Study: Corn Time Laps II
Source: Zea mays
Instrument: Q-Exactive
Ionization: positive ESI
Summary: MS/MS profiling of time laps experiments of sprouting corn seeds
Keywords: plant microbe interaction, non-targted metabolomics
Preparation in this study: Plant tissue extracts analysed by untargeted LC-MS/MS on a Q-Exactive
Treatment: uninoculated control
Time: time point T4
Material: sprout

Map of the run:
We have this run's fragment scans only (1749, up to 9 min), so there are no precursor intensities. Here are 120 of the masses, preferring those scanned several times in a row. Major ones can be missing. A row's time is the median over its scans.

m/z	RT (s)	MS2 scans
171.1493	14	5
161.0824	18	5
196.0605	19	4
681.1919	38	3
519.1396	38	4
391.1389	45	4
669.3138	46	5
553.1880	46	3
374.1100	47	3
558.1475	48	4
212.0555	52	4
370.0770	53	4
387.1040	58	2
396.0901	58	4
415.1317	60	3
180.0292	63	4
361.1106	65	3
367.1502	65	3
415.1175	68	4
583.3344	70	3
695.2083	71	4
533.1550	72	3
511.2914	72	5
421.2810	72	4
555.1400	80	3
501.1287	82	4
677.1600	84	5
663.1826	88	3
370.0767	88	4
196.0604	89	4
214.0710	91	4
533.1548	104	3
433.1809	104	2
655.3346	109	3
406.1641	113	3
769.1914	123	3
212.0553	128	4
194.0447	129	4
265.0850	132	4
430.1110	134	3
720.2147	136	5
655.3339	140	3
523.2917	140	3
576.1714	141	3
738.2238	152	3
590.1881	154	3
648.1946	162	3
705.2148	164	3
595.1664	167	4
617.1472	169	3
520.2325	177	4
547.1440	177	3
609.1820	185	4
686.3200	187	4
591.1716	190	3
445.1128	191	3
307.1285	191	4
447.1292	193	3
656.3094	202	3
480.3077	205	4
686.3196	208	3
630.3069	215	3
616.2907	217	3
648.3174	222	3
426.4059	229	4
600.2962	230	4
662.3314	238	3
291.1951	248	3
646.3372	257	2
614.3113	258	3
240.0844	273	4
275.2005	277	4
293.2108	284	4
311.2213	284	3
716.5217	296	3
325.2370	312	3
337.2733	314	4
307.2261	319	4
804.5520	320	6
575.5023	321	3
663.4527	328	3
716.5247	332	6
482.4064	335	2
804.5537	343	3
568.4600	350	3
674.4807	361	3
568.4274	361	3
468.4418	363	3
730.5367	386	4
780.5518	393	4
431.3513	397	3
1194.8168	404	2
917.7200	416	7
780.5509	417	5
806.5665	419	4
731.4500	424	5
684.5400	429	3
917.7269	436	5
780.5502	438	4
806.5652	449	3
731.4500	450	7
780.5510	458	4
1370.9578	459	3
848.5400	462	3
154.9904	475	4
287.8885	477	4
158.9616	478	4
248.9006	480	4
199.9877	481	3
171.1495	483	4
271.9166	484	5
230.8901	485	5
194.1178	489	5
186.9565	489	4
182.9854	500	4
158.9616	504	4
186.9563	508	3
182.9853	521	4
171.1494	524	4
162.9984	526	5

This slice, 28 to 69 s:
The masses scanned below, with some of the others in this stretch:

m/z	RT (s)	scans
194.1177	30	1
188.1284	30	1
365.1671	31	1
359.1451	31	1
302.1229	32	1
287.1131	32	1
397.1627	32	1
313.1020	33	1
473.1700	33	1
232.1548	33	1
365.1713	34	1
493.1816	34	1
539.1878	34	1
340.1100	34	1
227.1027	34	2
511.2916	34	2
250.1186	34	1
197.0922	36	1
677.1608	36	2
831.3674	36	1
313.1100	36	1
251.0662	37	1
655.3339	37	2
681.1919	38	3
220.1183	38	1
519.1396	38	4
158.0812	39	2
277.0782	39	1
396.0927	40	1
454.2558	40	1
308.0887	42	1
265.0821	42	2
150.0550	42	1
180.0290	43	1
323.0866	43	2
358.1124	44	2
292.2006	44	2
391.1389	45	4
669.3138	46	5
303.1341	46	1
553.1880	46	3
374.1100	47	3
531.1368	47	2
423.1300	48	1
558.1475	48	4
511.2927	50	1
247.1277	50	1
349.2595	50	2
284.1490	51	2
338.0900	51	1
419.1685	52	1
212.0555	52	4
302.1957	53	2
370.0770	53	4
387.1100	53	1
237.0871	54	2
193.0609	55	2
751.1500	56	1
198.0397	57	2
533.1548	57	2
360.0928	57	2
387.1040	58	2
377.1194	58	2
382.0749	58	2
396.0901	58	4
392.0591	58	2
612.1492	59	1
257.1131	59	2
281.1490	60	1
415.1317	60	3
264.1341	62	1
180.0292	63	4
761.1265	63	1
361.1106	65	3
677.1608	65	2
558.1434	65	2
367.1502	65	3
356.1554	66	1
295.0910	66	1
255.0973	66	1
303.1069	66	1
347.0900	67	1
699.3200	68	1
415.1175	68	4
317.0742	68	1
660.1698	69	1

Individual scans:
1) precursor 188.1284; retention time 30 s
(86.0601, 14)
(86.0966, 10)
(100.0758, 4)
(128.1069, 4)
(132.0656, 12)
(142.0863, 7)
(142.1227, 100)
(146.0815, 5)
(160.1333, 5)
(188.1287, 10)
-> The ion is C9H18NO3+. Estimated probability 0.99. Class: Carboxylic acids and derivatives.
Fragment ions:
m/z 86.0601 C4H8NO+ loss of C5H10O2
m/z 86.0966 C5H12N+ loss of C4H6O3
m/z 128.1069 C7H14NO+ loss of C2H4O2
m/z 132.0656 C5H10NO3+ loss of C4H8
m/z 142.0863 C7H12NO2+ loss of C2H6O
m/z 142.1227 C8H16NO+ loss of CH2O2
m/z 146.0815 C6H12NO3+ loss of C3H6
m/z 160.1333 C8H18NO2+ loss of CO
m/z 188.1287 precursor
Possible structures for C9H19NO4 [M+H-H2O]+ (probability):
CC(C)CC(NC(C)C(O)O)C(=O)O, p=0.15
CCC(C)C(NC(C)C(O)O)C(=O)O, p=0.03
not listed, p=0.82

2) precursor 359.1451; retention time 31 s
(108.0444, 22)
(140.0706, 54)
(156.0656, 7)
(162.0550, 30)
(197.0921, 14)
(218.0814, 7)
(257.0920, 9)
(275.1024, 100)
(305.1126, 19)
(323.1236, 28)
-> Likely formula C15H22N2O8 ([M+H]+, ion C15H23N2O8+). Estimated probability 0.96.
Fragment ions:
m/z 108.0444 C6H6NO+
m/z 140.0706 C7H10NO2+
m/z 156.0656 C7H10NO3+
m/z 162.0550 C9H8NO2+ loss of C6H15NO6
m/z 197.0921 C9H13N2O3+ loss of C6H10O5
m/z 218.0814 C12H12NO3+
m/z 257.0920 C14H13N2O3+
m/z 275.1024 C14H15N2O4+
m/z 305.1126 C15H17N2O5+ loss of 3 H2O
m/z 323.1236 C15H19N2O6+ loss of 2 H2O

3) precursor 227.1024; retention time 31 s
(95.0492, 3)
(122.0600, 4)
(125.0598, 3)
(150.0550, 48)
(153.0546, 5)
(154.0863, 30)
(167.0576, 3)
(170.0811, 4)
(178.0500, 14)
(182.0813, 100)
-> The ion is C10H15N2O4+. Estimated probability 1.00.
Fragment ions:
m/z 122.0600 C7H8NO+ loss of C3H7NO3
m/z 150.0550 C8H8NO2+ loss of C2H7NO2
m/z 153.0546 C8H9O3+ loss of C2H6N2O
m/z 154.0863 C8H12NO2+ loss of C2H3NO2
m/z 170.0811 C8H12NO3+ loss of C2H3NO
m/z 178.0500 C9H8NO3+
m/z 182.0813 C9H12NO3+ loss of CH3NO

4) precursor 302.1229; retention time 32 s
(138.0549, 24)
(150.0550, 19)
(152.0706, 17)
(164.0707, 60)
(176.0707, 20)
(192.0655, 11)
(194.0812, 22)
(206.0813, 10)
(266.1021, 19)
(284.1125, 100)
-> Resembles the [M+H]+ spectrum of a known compound (OCC(O)C(O)C(O)C(CO)Nc1ccc(O)cc1, m/z 274.1285); the precursor differs by +CO. Ion C13H20NO7+, neutral C13H19NO7. The scaffold is a hypothesis.
Fragment ions:
m/z 138.0549 C7H8NO2+ loss of C6H12O5
m/z 150.0550 C8H8NO2+ loss of C5H12O5
m/z 152.0706 C8H10NO2+ loss of C5H10O5
m/z 164.0707 C9H10NO2+ loss of C4H10O5
m/z 176.0707 C10H10NO2+
m/z 192.0655 C10H10NO3+
m/z 194.0812 C10H12NO3+ loss of C3H8O4
m/z 206.0813 C11H12NO3+
m/z 266.1021 C13H16NO5+ loss of 2 H2O
m/z 284.1125 C13H18NO6+ loss of H2O

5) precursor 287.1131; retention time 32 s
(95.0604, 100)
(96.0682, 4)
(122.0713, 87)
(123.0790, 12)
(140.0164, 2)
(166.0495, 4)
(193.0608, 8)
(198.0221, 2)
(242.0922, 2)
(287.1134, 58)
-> Tentative composition C14H15N4O3+. Estimated probability 0.65.
Fragment ions:
m/z 95.0604 C5H7N2+ loss of C9H8N2O3
m/z 122.0713 C6H8N3+ loss of C8H7NO3
m/z 123.0790 C6H9N3+•
m/z 166.0495 C8H8NO3+ loss of C6H7N3
m/z 193.0608 C9H9N2O3+ loss of C5H6N2
m/z 287.1134 precursor

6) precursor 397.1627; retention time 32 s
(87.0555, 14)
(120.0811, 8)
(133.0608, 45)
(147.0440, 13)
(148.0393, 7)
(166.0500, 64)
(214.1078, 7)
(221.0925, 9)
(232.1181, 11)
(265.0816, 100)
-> Small ions: 120.0811 C8H10N+, 87.0555 C3H7N2O+.

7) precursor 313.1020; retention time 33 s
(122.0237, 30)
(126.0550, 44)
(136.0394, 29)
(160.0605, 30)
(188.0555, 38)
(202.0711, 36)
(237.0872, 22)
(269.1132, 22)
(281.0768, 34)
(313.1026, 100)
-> Formula candidates: C13H17N2O7+, score 0.76. The first would be C13H16N2O7 as [M+H]+. Under C13H17N2O7+: assigned ions: 281.0768 C12H13N2O6+, 269.1132 C12H17N2O5+, 237.0872 C11H13N2O4+, 202.0711 C8H12NO5+, 188.0555 C7H10NO5+, 160.0605 C6H10NO4+, 136.0394 C7H6NO2+, 126.0550 C6H8NO2+, 122.0237 C6H4NO2+. Losses from the precursor: CH4O to 281.0768, CO2 to 269.1132.

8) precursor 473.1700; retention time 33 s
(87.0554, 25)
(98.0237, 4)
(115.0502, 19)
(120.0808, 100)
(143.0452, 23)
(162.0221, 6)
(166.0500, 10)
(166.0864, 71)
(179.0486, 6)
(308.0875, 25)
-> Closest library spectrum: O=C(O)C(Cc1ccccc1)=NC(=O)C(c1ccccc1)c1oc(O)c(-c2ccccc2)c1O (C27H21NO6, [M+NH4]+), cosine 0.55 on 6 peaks; too weak to name it. Formula candidates: C19H29N4O8S+, score 0.13. Small ions: 143.0452 C5H7N2O3+, 120.0808 C8H10N+, 115.0502 C4H7N2O2+, 87.0554 C3H7N2O+. Possible markers: 120.0808 (phenylalanine immonium).

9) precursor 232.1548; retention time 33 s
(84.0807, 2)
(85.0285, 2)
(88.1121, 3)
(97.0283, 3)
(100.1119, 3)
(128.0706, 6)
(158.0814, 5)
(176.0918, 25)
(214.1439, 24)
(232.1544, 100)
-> The ion is C11H22NO4+. Estimated probability 0.99.
Fragment ions:
m/z 84.0807 C5H10N+ loss of C6H12O4
m/z 85.0285 C4H5O2+ loss of C7H17NO2
m/z 88.1121 C5H14N+ loss of C6H8O4
m/z 97.0283 C5H5O2+
m/z 100.1119 C6H14N+ loss of C5H8O4
m/z 128.0706 C6H10NO2+ loss of C5H12O2
m/z 158.0814 C7H12NO3+ loss of C4H10O
m/z 176.0918 C7H14NO4+ loss of C4H8
m/z 214.1439 C11H20NO3+ loss of H2O
m/z 232.1544 precursor

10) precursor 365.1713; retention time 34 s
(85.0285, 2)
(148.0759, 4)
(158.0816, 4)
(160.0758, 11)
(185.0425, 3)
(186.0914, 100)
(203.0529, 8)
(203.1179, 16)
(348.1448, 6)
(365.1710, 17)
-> Tentative composition C18H25N2O6+. Estimated probability 0.80.
Fragment ions:
m/z 158.0816 C7H12NO3+
m/z 160.0758 C10H10NO+
m/z 186.0914 C12H12NO+ loss of C6H13NO5
m/z 203.1179 C12H15N2O+ loss of C6H10O5
m/z 348.1448 C18H22NO6+ loss of NH3
m/z 365.1710 precursor
Possible structures for C18H21NO6 [M+NH4]+ (probability):
2-(2-anilinophenoxy)-6-(hydroxymethyl)oxane-3,4,5-triol, OCC1OC(Oc2ccccc2Nc2ccccc2)C(O)C(O)C1O, p=0.11
not listed, p=0.89

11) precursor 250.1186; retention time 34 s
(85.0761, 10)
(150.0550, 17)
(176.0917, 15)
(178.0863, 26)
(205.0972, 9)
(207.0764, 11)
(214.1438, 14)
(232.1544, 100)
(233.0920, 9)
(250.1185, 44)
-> Likely formula C12H15N3O3 ([M+H]+, ion C12H16N3O3+). Much of the strong signal is not assigned to this ion.

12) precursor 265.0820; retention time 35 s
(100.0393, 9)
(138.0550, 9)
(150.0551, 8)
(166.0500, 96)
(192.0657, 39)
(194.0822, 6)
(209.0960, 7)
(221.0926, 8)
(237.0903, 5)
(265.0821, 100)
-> Tentative composition C12H13N2O5+. Estimated probability 0.66.
Fragment ions:
m/z 100.0393 C4H6NO2+ loss of C8H7NO3
m/z 138.0550 C7H8NO2+ loss of C5H5NO3
m/z 150.0551 C8H8NO2+ loss of C4H5NO3
m/z 166.0500 C8H8NO3+ loss of C4H5NO2
m/z 192.0657 C10H10NO3+ loss of C2H3NO2
m/z 194.0822 C10H12NO3+ loss of C2HNO2
m/z 221.0926 C11H13N2O3+ loss of CO2
m/z 265.0821 precursor

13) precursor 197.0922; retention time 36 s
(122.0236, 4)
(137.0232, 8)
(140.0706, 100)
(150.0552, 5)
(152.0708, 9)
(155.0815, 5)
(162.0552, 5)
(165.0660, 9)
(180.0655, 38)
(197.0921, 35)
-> The ion is C9H13N2O3+. Estimated probability 0.99.
Fragment ions:
m/z 122.0236 C6H4NO2+ loss of C3H9NO
m/z 137.0232 C7H5O3+ loss of C2H8N2
m/z 140.0706 C7H10NO2+ loss of C2H3NO
m/z 150.0552 C8H8NO2+ loss of CH5NO
m/z 152.0708 C8H10NO2+ loss of CH3NO
m/z 155.0815 C7H11N2O2+ loss of C2H2O
m/z 162.0552 C9H8NO2+ loss of H2O + NH3
m/z 165.0660 C8H9N2O2+ loss of CH4O
m/z 180.0655 C9H10NO3+ loss of NH3
m/z 197.0921 precursor

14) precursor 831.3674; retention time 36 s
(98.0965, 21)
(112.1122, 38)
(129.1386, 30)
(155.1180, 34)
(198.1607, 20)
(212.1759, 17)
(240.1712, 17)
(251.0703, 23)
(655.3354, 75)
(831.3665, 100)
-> Losses from the precursor: C6H8O6 to 655.3354. Small ions: 155.1180 C8H15N2O+, 129.1386 C7H17N2+, 112.1122 C7H14N+, 98.0965 C6H12N+.

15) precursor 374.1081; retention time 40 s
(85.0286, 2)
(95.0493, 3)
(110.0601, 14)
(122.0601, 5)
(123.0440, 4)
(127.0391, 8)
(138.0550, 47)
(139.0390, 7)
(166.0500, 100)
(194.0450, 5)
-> The ion is C15H20NO10+. Estimated probability 0.99.
Fragment ions:
m/z 110.0601 C6H8NO+
m/z 122.0601 C7H8NO+
m/z 127.0391 C6H7O3+
m/z 138.0550 C7H8NO2+
m/z 139.0390 C7H7O3+
m/z 166.0500 C8H8NO3+
m/z 194.0450 C9H8NO4+ loss of C6H12O6

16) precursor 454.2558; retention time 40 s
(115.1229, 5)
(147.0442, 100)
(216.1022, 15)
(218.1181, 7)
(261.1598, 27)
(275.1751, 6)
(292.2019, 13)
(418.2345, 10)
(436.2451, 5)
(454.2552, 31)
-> Formula candidates: C22H36N3O7+, score 0.48. Losses from the precursor: C6H10O5 to 292.2019.

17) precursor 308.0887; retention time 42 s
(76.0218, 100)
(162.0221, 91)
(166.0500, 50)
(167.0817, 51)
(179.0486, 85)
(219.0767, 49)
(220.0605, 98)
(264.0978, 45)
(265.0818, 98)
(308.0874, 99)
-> Probably not a sample metabolite as such: calcium adduct ion, CaC9H20N2O7+. Estimated probability 0.51.

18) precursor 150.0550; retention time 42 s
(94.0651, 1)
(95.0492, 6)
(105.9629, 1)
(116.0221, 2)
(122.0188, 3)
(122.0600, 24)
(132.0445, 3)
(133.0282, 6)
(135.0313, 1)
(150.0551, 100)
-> The ion is C8H8NO2+. Estimated probability 1.00.
Fragment ions:
m/z 95.0492 C6H7O+ loss of C2HNO
m/z 122.0600 C7H8NO+ loss of CO
m/z 132.0445 C8H6NO+ loss of H2O
m/z 133.0282 C8H5O2+ loss of NH3
m/z 150.0551 precursor

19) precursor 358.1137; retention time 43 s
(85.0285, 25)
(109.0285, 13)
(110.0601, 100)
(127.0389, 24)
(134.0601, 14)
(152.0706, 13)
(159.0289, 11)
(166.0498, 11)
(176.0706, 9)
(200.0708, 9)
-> The ion is C15H20NO9+. Estimated probability 1.00. Class: Organooxygen compounds.
Fragment ions:
m/z 85.0285 C4H5O2+
m/z 109.0285 C6H5O2+
m/z 110.0601 C6H8NO+
m/z 127.0389 C6H7O3+
m/z 134.0601 C8H8NO+
m/z 152.0706 C8H10NO2+
m/z 159.0289 C6H7O5+ loss of C9H13NO4
m/z 166.0498 C8H8NO3+ loss of C7H12O6
m/z 176.0706 C10H10NO2+ loss of C5H10O7
m/z 200.0708 C12H10NO2+

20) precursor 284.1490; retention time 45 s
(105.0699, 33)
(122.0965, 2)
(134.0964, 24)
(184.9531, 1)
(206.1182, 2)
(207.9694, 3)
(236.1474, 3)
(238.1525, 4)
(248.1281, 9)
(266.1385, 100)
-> Likely formula C14H21NO5 ([M+H]+, ion C14H22NO5+). Estimated probability 0.97.
Fragment ions:
m/z 105.0699 C8H9+ loss of C6H13NO5
m/z 134.0964 C9H12N+ loss of C5H10O5
m/z 248.1281 C14H18NO3+ loss of 2 H2O
m/z 266.1385 C14H20NO4+ loss of H2O
Possible structures for C14H21NO5 [M+H]+ (probability):
3,4,5,6-tetrahydroxy-2-(2-phenylethylamino)hexanal, O=CC(NCCc1ccccc1)C(O)C(O)C(O)CO, p=0.14
OCC1OC(O)(CNCCc2ccccc2)C(O)C1O (in silico), p=0.05
OC1COC(O)(CNCCc2ccccc2)C(O)C1O (in silico), p=0.05
OCC1(O)OC(CNCCc2ccccc2)C(O)C1O, p=0.03
not listed, p=0.73

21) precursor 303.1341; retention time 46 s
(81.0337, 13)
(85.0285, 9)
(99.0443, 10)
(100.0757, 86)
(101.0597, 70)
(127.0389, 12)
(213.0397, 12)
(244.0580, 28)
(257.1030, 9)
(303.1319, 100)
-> Small ions: 127.0389 C6H7O3+, 101.0597 C5H9O2+, 100.0757 C5H10NO+, 99.0443 C5H7O2+, 85.0285 C4H5O2+, 81.0337 C5H5O+.

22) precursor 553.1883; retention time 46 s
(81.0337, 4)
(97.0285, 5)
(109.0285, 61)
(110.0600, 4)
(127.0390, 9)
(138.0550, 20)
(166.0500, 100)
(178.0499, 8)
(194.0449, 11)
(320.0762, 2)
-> Tentative composition C21H33N2O15+. Estimated probability 0.58.
Fragment ions:
m/z 81.0337 C5H5O+
m/z 97.0285 C5H5O2+
m/z 109.0285 C6H5O2+
m/z 110.0600 C6H8NO+
m/z 127.0390 C6H7O3+
m/z 138.0550 C7H8NO2+
m/z 166.0500 C8H8NO3+
m/z 178.0499 C9H8NO3+
m/z 194.0449 C9H8NO4+

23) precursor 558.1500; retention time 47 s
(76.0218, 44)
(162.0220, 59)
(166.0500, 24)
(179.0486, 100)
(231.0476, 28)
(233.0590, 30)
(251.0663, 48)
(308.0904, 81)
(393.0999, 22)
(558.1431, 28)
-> Tentative composition C21H28N5O11S+. Estimated probability 0.56.
Fragment ions:
m/z 76.0218 C2H6NS+
m/z 162.0220 C5H8NO3S+
m/z 166.0500 C8H8NO3+
m/z 231.0476 C13H11O2S+
m/z 251.0663 C11H11N2O5+

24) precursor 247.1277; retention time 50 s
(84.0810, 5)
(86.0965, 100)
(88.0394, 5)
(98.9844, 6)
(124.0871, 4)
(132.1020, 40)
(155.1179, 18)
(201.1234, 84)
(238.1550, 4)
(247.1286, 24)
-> Likely formula C10H18N2O5 ([M+H]+, ion C10H19N2O5+). Estimated probability 0.96.
Fragment ions:
m/z 84.0810 C5H10N+ loss of C5H9NO5
m/z 86.0965 C5H12N+ loss of C5H7NO5
m/z 88.0394 C3H6NO2+ loss of C7H13NO3
m/z 132.1020 C6H14NO2+ loss of C4H5NO3
m/z 155.1179 C8H15N2O+ loss of C2H4O4
m/z 201.1234 C9H17N2O3+ loss of CH2O2
m/z 247.1286 precursor
Possible structures for C10H18N2O5 [M+H]+ (probability):
beta-Aspartylleucine, CC(C)CC(NC(=O)CC(N)C(=O)O)C(=O)O, p=0.43
Asp-Ile, CCC(C)C(NC(=O)C(N)CC(=O)O)C(=O)O, p=0.03
not listed, p=0.54

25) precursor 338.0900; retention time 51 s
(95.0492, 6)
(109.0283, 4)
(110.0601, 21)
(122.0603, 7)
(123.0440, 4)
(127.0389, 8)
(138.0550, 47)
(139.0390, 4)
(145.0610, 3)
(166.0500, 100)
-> Formula candidates: C12H20NO8S+, score 0.59; C14H17N3O5P+, score 0.24; C15H17ClN3O4+, score 0.14. Under C12H20NO8S+: fragment formulas: 166.0500 C8H8NO3+, 138.0550 C7H8NO2+, 127.0389 C6H7O3+, 123.0440 C7H7O2+, 122.0603 C7H8NO+, 110.0601 C6H8NO+, 95.0492 C6H7O+.

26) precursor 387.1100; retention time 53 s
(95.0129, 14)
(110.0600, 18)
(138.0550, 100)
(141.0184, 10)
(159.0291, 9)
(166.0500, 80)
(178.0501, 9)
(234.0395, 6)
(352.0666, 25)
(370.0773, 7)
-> Small ions: 138.0550 C7H8NO2+, 110.0600 C6H8NO+, 95.0129 C5H3O2+.

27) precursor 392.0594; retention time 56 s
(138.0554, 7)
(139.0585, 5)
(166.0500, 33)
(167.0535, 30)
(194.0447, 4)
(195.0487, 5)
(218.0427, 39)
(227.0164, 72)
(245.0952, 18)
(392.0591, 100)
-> Tentative composition C15H15NNaO10+. Estimated probability 0.68.
Fragment ions:
m/z 138.0554 C7H8NO2+
m/z 166.0500 C8H8NO3+
m/z 194.0447 C9H8NO4+ loss of C6H7NaO6
m/z 218.0427 C9H9NNaO4+ loss of C6H6O6
m/z 227.0164 C7H8NaO7+ loss of C8H7NO3
m/z 392.0591 precursor

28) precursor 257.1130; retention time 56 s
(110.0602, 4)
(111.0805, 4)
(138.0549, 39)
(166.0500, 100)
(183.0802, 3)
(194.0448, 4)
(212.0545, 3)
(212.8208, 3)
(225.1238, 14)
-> Tentative composition C11H17N2O5+. Estimated probability 0.79. Class: Carboxylic acids and derivatives. A better scan would help confirm this.
Fragment ions:
m/z 110.0602 C6H8NO+ loss of C5H9NO4
m/z 138.0549 C7H8NO2+ loss of C4H9NO3
m/z 166.0500 C8H8NO3+ loss of C3H9NO2
m/z 194.0448 C9H8NO4+

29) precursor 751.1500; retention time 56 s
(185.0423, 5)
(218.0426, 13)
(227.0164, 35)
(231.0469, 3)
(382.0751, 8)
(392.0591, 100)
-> Formula candidates: C40H31O13S+, score 0.08.

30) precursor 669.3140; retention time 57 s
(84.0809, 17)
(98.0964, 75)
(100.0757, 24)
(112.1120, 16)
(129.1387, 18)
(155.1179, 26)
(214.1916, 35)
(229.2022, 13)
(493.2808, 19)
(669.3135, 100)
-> Likely formula C34H44N4O10 ([M+H]+, ion C34H45N4O10+). Estimated probability 0.75.
Fragment ions:
m/z 84.0809 C5H10N+
m/z 98.0964 C6H12N+
m/z 100.0757 C5H10NO+
m/z 112.1120 C7H14N+
m/z 129.1387 C7H17N2+
m/z 155.1179 C8H15N2O+
m/z 214.1916 C11H24N3O+
m/z 229.2022 C11H25N4O+
m/z 493.2808 C28H37N4O4+ loss of C6H8O6
m/z 669.3135 precursor

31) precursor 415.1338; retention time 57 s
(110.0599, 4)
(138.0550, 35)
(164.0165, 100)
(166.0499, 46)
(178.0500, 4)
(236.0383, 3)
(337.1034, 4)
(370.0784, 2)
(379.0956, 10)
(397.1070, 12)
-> Tentative composition C17H23N2O10+. Another ion of the same compound would help confirm this.

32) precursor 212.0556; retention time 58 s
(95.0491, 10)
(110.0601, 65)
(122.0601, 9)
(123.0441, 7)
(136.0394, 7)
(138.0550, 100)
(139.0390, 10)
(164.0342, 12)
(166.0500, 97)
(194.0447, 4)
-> Likely DIMBOA, COc1ccc2c(c1)OC(O)C(=O)N2O (C9H9NO5, [M+H]+). Estimated probability 0.78. Class: Benzoxazines.
Fragment ions:
m/z 95.0491 C6H7O+ loss of C3H3NO4
m/z 110.0601 C6H8NO+ loss of C3H2O4
m/z 122.0601 C7H8NO+ loss of C2H2O4
m/z 123.0441 C7H7O2+ loss of C2H3NO3
m/z 136.0394 C7H6NO2+ loss of C2H4O3
m/z 138.0550 C7H8NO2+ loss of C2H2O3
m/z 139.0390 C7H7O3+ loss of C2H3NO2
m/z 164.0342 C8H6NO3+ loss of CH4O2
m/z 166.0500 C8H8NO3+ loss of CH2O2
Possible structures for C9H9NO5 [M+H]+ (probability):
DIMBOA, COc1ccc2c(c1)OC(O)C(=O)N2O, p=0.78
not listed, p=0.22

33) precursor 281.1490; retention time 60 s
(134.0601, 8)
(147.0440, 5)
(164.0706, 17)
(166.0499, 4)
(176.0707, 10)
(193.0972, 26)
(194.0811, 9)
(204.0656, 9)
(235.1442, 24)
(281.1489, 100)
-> Tentative composition C14H21N2O4+. Estimated probability 0.65.
Fragment ions:
m/z 134.0601 C8H8NO+ loss of C6H13NO3
m/z 147.0440 C9H7O2+ loss of C5H14N2O2
m/z 164.0706 C9H10NO2+ loss of C5H11NO2
m/z 166.0499 C8H8NO3+ loss of C6H13NO
m/z 176.0707 C10H10NO2+ loss of C4H11NO2
m/z 193.0972 C10H13N2O2+ loss of C4H8O2
m/z 194.0811 C10H12NO3+ loss of C4H9NO
m/z 204.0656 C11H10NO3+
m/z 235.1442 C13H19N2O2+ loss of CH2O2
m/z 281.1489 precursor
Possible structures for C14H20N2O4 [M+H]+ (probability):
CC(C)NCC(=O)NC(Cc1ccc(O)cc1)C(=O)O, p=0.18
not listed, p=0.82

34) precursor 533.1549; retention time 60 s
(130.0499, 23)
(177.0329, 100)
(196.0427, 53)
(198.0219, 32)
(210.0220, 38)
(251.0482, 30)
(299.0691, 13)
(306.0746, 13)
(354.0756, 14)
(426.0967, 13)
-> Likely formula C20H28N4O11S ([M+H]+, ion C20H29N4O11S+). Estimated probability 0.81. Class: Carboxylic acids and derivatives.
Fragment ions:
m/z 130.0499 C5H8NO3+
m/z 196.0427 C9H10NO2S+
m/z 198.0219 C8H8NO3S+
m/z 210.0220 C9H8NO3S+
m/z 299.0691 C12H15N2O5S+
m/z 306.0746 C10H16N3O6S+
m/z 354.0756 C14H16N3O6S+ loss of C6H13NO5
m/z 426.0967 C17H20N3O8S+ loss of C3H9NO3

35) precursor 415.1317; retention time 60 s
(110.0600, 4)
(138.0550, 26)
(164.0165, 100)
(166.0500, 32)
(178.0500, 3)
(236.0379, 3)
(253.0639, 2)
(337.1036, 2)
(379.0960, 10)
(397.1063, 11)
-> Formula candidates: C21H23N2O5S+, score 0.51. The first would be C21H22N2O5S as [M+H]+. Under C21H23N2O5S+: peaks explained: 166.0500 C8H8NO3+, 164.0165 C8H6NOS+, 138.0550 C7H8NO2+.

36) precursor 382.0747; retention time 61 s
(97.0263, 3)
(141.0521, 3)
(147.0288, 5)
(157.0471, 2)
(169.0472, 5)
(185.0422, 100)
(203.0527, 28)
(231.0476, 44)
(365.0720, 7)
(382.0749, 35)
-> Likely formula C14H17NO10 ([M+Na]+, ion C14H17NNaO10+). Another ion of the same compound would help confirm this. Estimated probability 0.85.
Fragment ions:
m/z 147.0288 C5H7O5+
m/z 169.0472 C6H10NaO4+
m/z 185.0422 C6H10NaO5+ loss of C8H7NO5
m/z 203.0527 C6H12NaO6+ loss of C8H5NO4
m/z 231.0476 C7H12NaO7+ loss of C7H5NO3
m/z 382.0749 precursor

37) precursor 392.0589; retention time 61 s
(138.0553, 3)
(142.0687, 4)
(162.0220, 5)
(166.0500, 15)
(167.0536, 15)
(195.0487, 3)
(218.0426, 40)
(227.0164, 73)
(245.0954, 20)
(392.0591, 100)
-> Tentative composition C15H15NNaO10+. Estimated probability 0.68.
Fragment ions:
m/z 138.0553 C7H8NO2+
m/z 166.0500 C8H8NO3+
m/z 218.0426 C9H9NNaO4+ loss of C6H6O6
m/z 227.0164 C7H8NaO7+ loss of C8H7NO3
m/z 392.0591 precursor

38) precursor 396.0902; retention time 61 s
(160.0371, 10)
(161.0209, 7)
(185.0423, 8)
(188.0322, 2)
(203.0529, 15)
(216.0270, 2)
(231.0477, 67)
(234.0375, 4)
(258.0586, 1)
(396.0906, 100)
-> [M+Na]+ of C15H19NO10; a weak lead is DIMBOA + O-Hex, COc1ccc2c(c1)OC(OC1OC(CO)C(O)C(O)C1O)C(=O)N2O or something close to it. Estimated probability 0.68. Class: Organooxygen compounds.
Fragment ions:
m/z 160.0371 C7H7NNaO2+
m/z 161.0209 C7H6NaO3+
m/z 185.0423 C6H10NaO5+
m/z 203.0529 C6H12NaO6+ loss of C9H7NO4
m/z 231.0477 C7H12NaO7+ loss of C8H7NO3
m/z 234.0375 C9H9NNaO5+ loss of C6H10O5
m/z 396.0906 precursor

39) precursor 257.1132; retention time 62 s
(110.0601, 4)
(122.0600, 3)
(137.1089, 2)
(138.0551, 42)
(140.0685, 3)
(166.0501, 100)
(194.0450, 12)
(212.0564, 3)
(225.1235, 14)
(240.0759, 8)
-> Likely Talaglumetad, CC(N)C(=O)NC1(C(=O)O)CCC2C(C(=O)O)C21 or a close isomer (C11H16N2O5, [M+H]+). Estimated probability 0.89. Class: Carboxylic acids and derivatives. A better scan would help confirm this.
Fragment ions:
m/z 138.0551 C7H8NO2+ loss of C4H9NO3
m/z 166.0501 C8H8NO3+ loss of C3H9NO2
m/z 194.0450 C9H8NO4+

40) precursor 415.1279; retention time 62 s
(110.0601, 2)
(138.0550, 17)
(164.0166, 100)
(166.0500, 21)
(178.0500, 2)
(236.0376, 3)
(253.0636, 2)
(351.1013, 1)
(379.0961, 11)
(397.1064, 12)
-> Formula candidates: C16H23N4O7S+, score 0.28. Small ions: 138.0550 C7H8NO2+.

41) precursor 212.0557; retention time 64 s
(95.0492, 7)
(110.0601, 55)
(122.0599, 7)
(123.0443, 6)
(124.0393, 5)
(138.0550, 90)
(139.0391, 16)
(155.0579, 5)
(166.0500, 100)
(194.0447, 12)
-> Likely DIMBOA, COc1ccc2c(c1)OC(O)C(=O)N2O (C9H9NO5, [M+H]+). Estimated probability 0.77. Class: Benzoxazines.
Fragment ions:
m/z 95.0492 C6H7O+ loss of C3H3NO4
m/z 110.0601 C6H8NO+ loss of C3H2O4
m/z 122.0599 C7H8NO+ loss of C2H2O4
m/z 123.0443 C7H7O2+ loss of C2H3NO3
m/z 124.0393 C6H6NO2+ loss of C3H4O3
m/z 138.0550 C7H8NO2+ loss of C2H2O3
m/z 139.0391 C7H7O3+ loss of C2H3NO2
m/z 166.0500 C8H8NO3+ loss of CH2O2
m/z 194.0447 C9H8NO4+ loss of H2O
Possible structures for C9H9NO5 [M+H]+ (probability):
DIMBOA, COc1ccc2c(c1)OC(O)C(=O)N2O, p=0.77
not listed, p=0.23

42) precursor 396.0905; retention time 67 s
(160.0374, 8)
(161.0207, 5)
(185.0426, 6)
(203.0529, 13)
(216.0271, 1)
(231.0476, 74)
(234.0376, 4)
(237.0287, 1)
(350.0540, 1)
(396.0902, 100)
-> Likely DIMBOA + O-Hex, COc1ccc2c(c1)OC(OC1OC(CO)C(O)C(O)C1O)C(=O)N2O or a close isomer (C15H19NO10, [M+Na]+). Estimated probability 0.87. Class: Organooxygen compounds.
Fragment ions:
m/z 160.0374 C7H7NNaO2+
m/z 161.0207 C7H6NaO3+
m/z 185.0426 C6H10NaO5+
m/z 203.0529 C6H12NaO6+ loss of C9H7NO4
m/z 231.0476 C7H12NaO7+ loss of C8H7NO3
m/z 234.0376 C9H9NNaO5+ loss of C6H10O5
m/z 396.0902 precursor

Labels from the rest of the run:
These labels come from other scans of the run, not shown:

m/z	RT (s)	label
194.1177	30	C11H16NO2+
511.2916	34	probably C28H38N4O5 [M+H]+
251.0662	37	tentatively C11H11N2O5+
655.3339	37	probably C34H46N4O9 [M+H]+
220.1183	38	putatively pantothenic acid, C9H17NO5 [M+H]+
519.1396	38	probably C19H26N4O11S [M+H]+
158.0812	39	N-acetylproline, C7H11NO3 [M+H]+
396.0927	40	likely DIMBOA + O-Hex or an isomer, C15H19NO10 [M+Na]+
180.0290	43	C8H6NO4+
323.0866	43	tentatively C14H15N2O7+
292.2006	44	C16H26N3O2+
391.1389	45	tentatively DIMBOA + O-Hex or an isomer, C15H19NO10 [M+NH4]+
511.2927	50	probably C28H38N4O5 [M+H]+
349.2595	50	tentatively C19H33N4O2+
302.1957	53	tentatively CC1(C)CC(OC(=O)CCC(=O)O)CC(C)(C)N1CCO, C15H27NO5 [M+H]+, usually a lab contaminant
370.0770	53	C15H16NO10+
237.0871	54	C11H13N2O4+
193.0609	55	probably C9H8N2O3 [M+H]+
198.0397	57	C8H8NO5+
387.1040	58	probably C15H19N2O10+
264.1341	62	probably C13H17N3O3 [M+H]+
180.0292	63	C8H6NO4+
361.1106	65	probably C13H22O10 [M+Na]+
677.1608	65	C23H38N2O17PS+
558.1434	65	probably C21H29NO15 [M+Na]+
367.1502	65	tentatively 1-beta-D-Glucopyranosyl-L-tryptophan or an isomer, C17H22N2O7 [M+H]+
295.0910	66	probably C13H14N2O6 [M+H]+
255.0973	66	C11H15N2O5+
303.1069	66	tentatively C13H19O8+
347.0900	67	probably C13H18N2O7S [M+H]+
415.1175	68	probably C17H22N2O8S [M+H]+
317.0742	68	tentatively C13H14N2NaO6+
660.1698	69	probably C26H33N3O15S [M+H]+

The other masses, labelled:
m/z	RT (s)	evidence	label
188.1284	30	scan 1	C9H18NO3+
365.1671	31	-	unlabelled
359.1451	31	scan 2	probably C15H22N2O8 [M+H]+
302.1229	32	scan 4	probably C13H19NO7 [M+H]+
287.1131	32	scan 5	tentatively C14H15N4O3+
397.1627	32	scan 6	unlabelled
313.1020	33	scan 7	unlabelled
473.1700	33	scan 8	unlabelled
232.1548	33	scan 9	C11H22NO4+
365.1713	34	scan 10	tentatively C18H25N2O6+
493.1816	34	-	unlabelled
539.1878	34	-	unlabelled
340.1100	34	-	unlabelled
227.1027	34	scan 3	C10H15N2O4+
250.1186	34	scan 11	probably C12H15N3O3 [M+H]+ (the spectrum may be mixed)
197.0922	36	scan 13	C9H13N2O3+
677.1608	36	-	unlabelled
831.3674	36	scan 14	unlabelled
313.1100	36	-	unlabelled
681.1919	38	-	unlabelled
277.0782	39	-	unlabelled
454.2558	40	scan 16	unlabelled
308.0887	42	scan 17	probably a calcium adduct ion
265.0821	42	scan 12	tentatively C12H13N2O5+
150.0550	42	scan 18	C8H8NO2+
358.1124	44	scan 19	C15H20NO9+
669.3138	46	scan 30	probably C34H44N4O10 [M+H]+
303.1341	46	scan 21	unlabelled
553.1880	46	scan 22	tentatively C21H33N2O15+
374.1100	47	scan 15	C15H20NO10+
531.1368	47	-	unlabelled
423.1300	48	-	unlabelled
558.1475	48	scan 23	tentatively C21H28N5O11S+
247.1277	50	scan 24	probably C10H18N2O5 [M+H]+
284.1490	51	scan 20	probably C14H21NO5 [M+H]+
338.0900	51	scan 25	unlabelled
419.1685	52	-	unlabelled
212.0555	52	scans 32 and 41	likely DIMBOA, C9H9NO5 [M+H]+
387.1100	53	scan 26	unlabelled
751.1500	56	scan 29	unlabelled
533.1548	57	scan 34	probably C20H28N4O11S [M+H]+
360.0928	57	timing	probably [M+H]+ of the molecule that gives 382.0749 (C14H17NO10)
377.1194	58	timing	probably [M+NH4]+ of the molecule that gives 382.0749 (C14H17NO10)
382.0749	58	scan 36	probably C14H17NO10 [M+Na]+
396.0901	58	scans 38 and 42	likely DIMBOA + O-Hex or an isomer, C15H19NO10 [M+Na]+
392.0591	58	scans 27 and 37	tentatively C15H15NNaO10+
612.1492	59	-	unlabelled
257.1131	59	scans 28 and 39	likely Talaglumetad or an isomer, C11H16N2O5 [M+H]+
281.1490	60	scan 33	tentatively C14H21N2O4+
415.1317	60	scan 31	tentatively C17H23N2O10+
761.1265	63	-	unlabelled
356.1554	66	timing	probably [M+NH4]+ of the molecule that gives 361.1106 (C13H22O10)
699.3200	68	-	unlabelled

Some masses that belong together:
- At 58 s, 3 masses probably come from one molecule, C14H17NO10: 382.0749 [M+Na]+, 360.0928 [M+H]+ and 377.1194 [M+NH4]+.
- At 65 s, 2 masses probably come from one molecule, C13H22O10: 361.1106 [M+Na]+ and 356.1554 [M+NH4]+.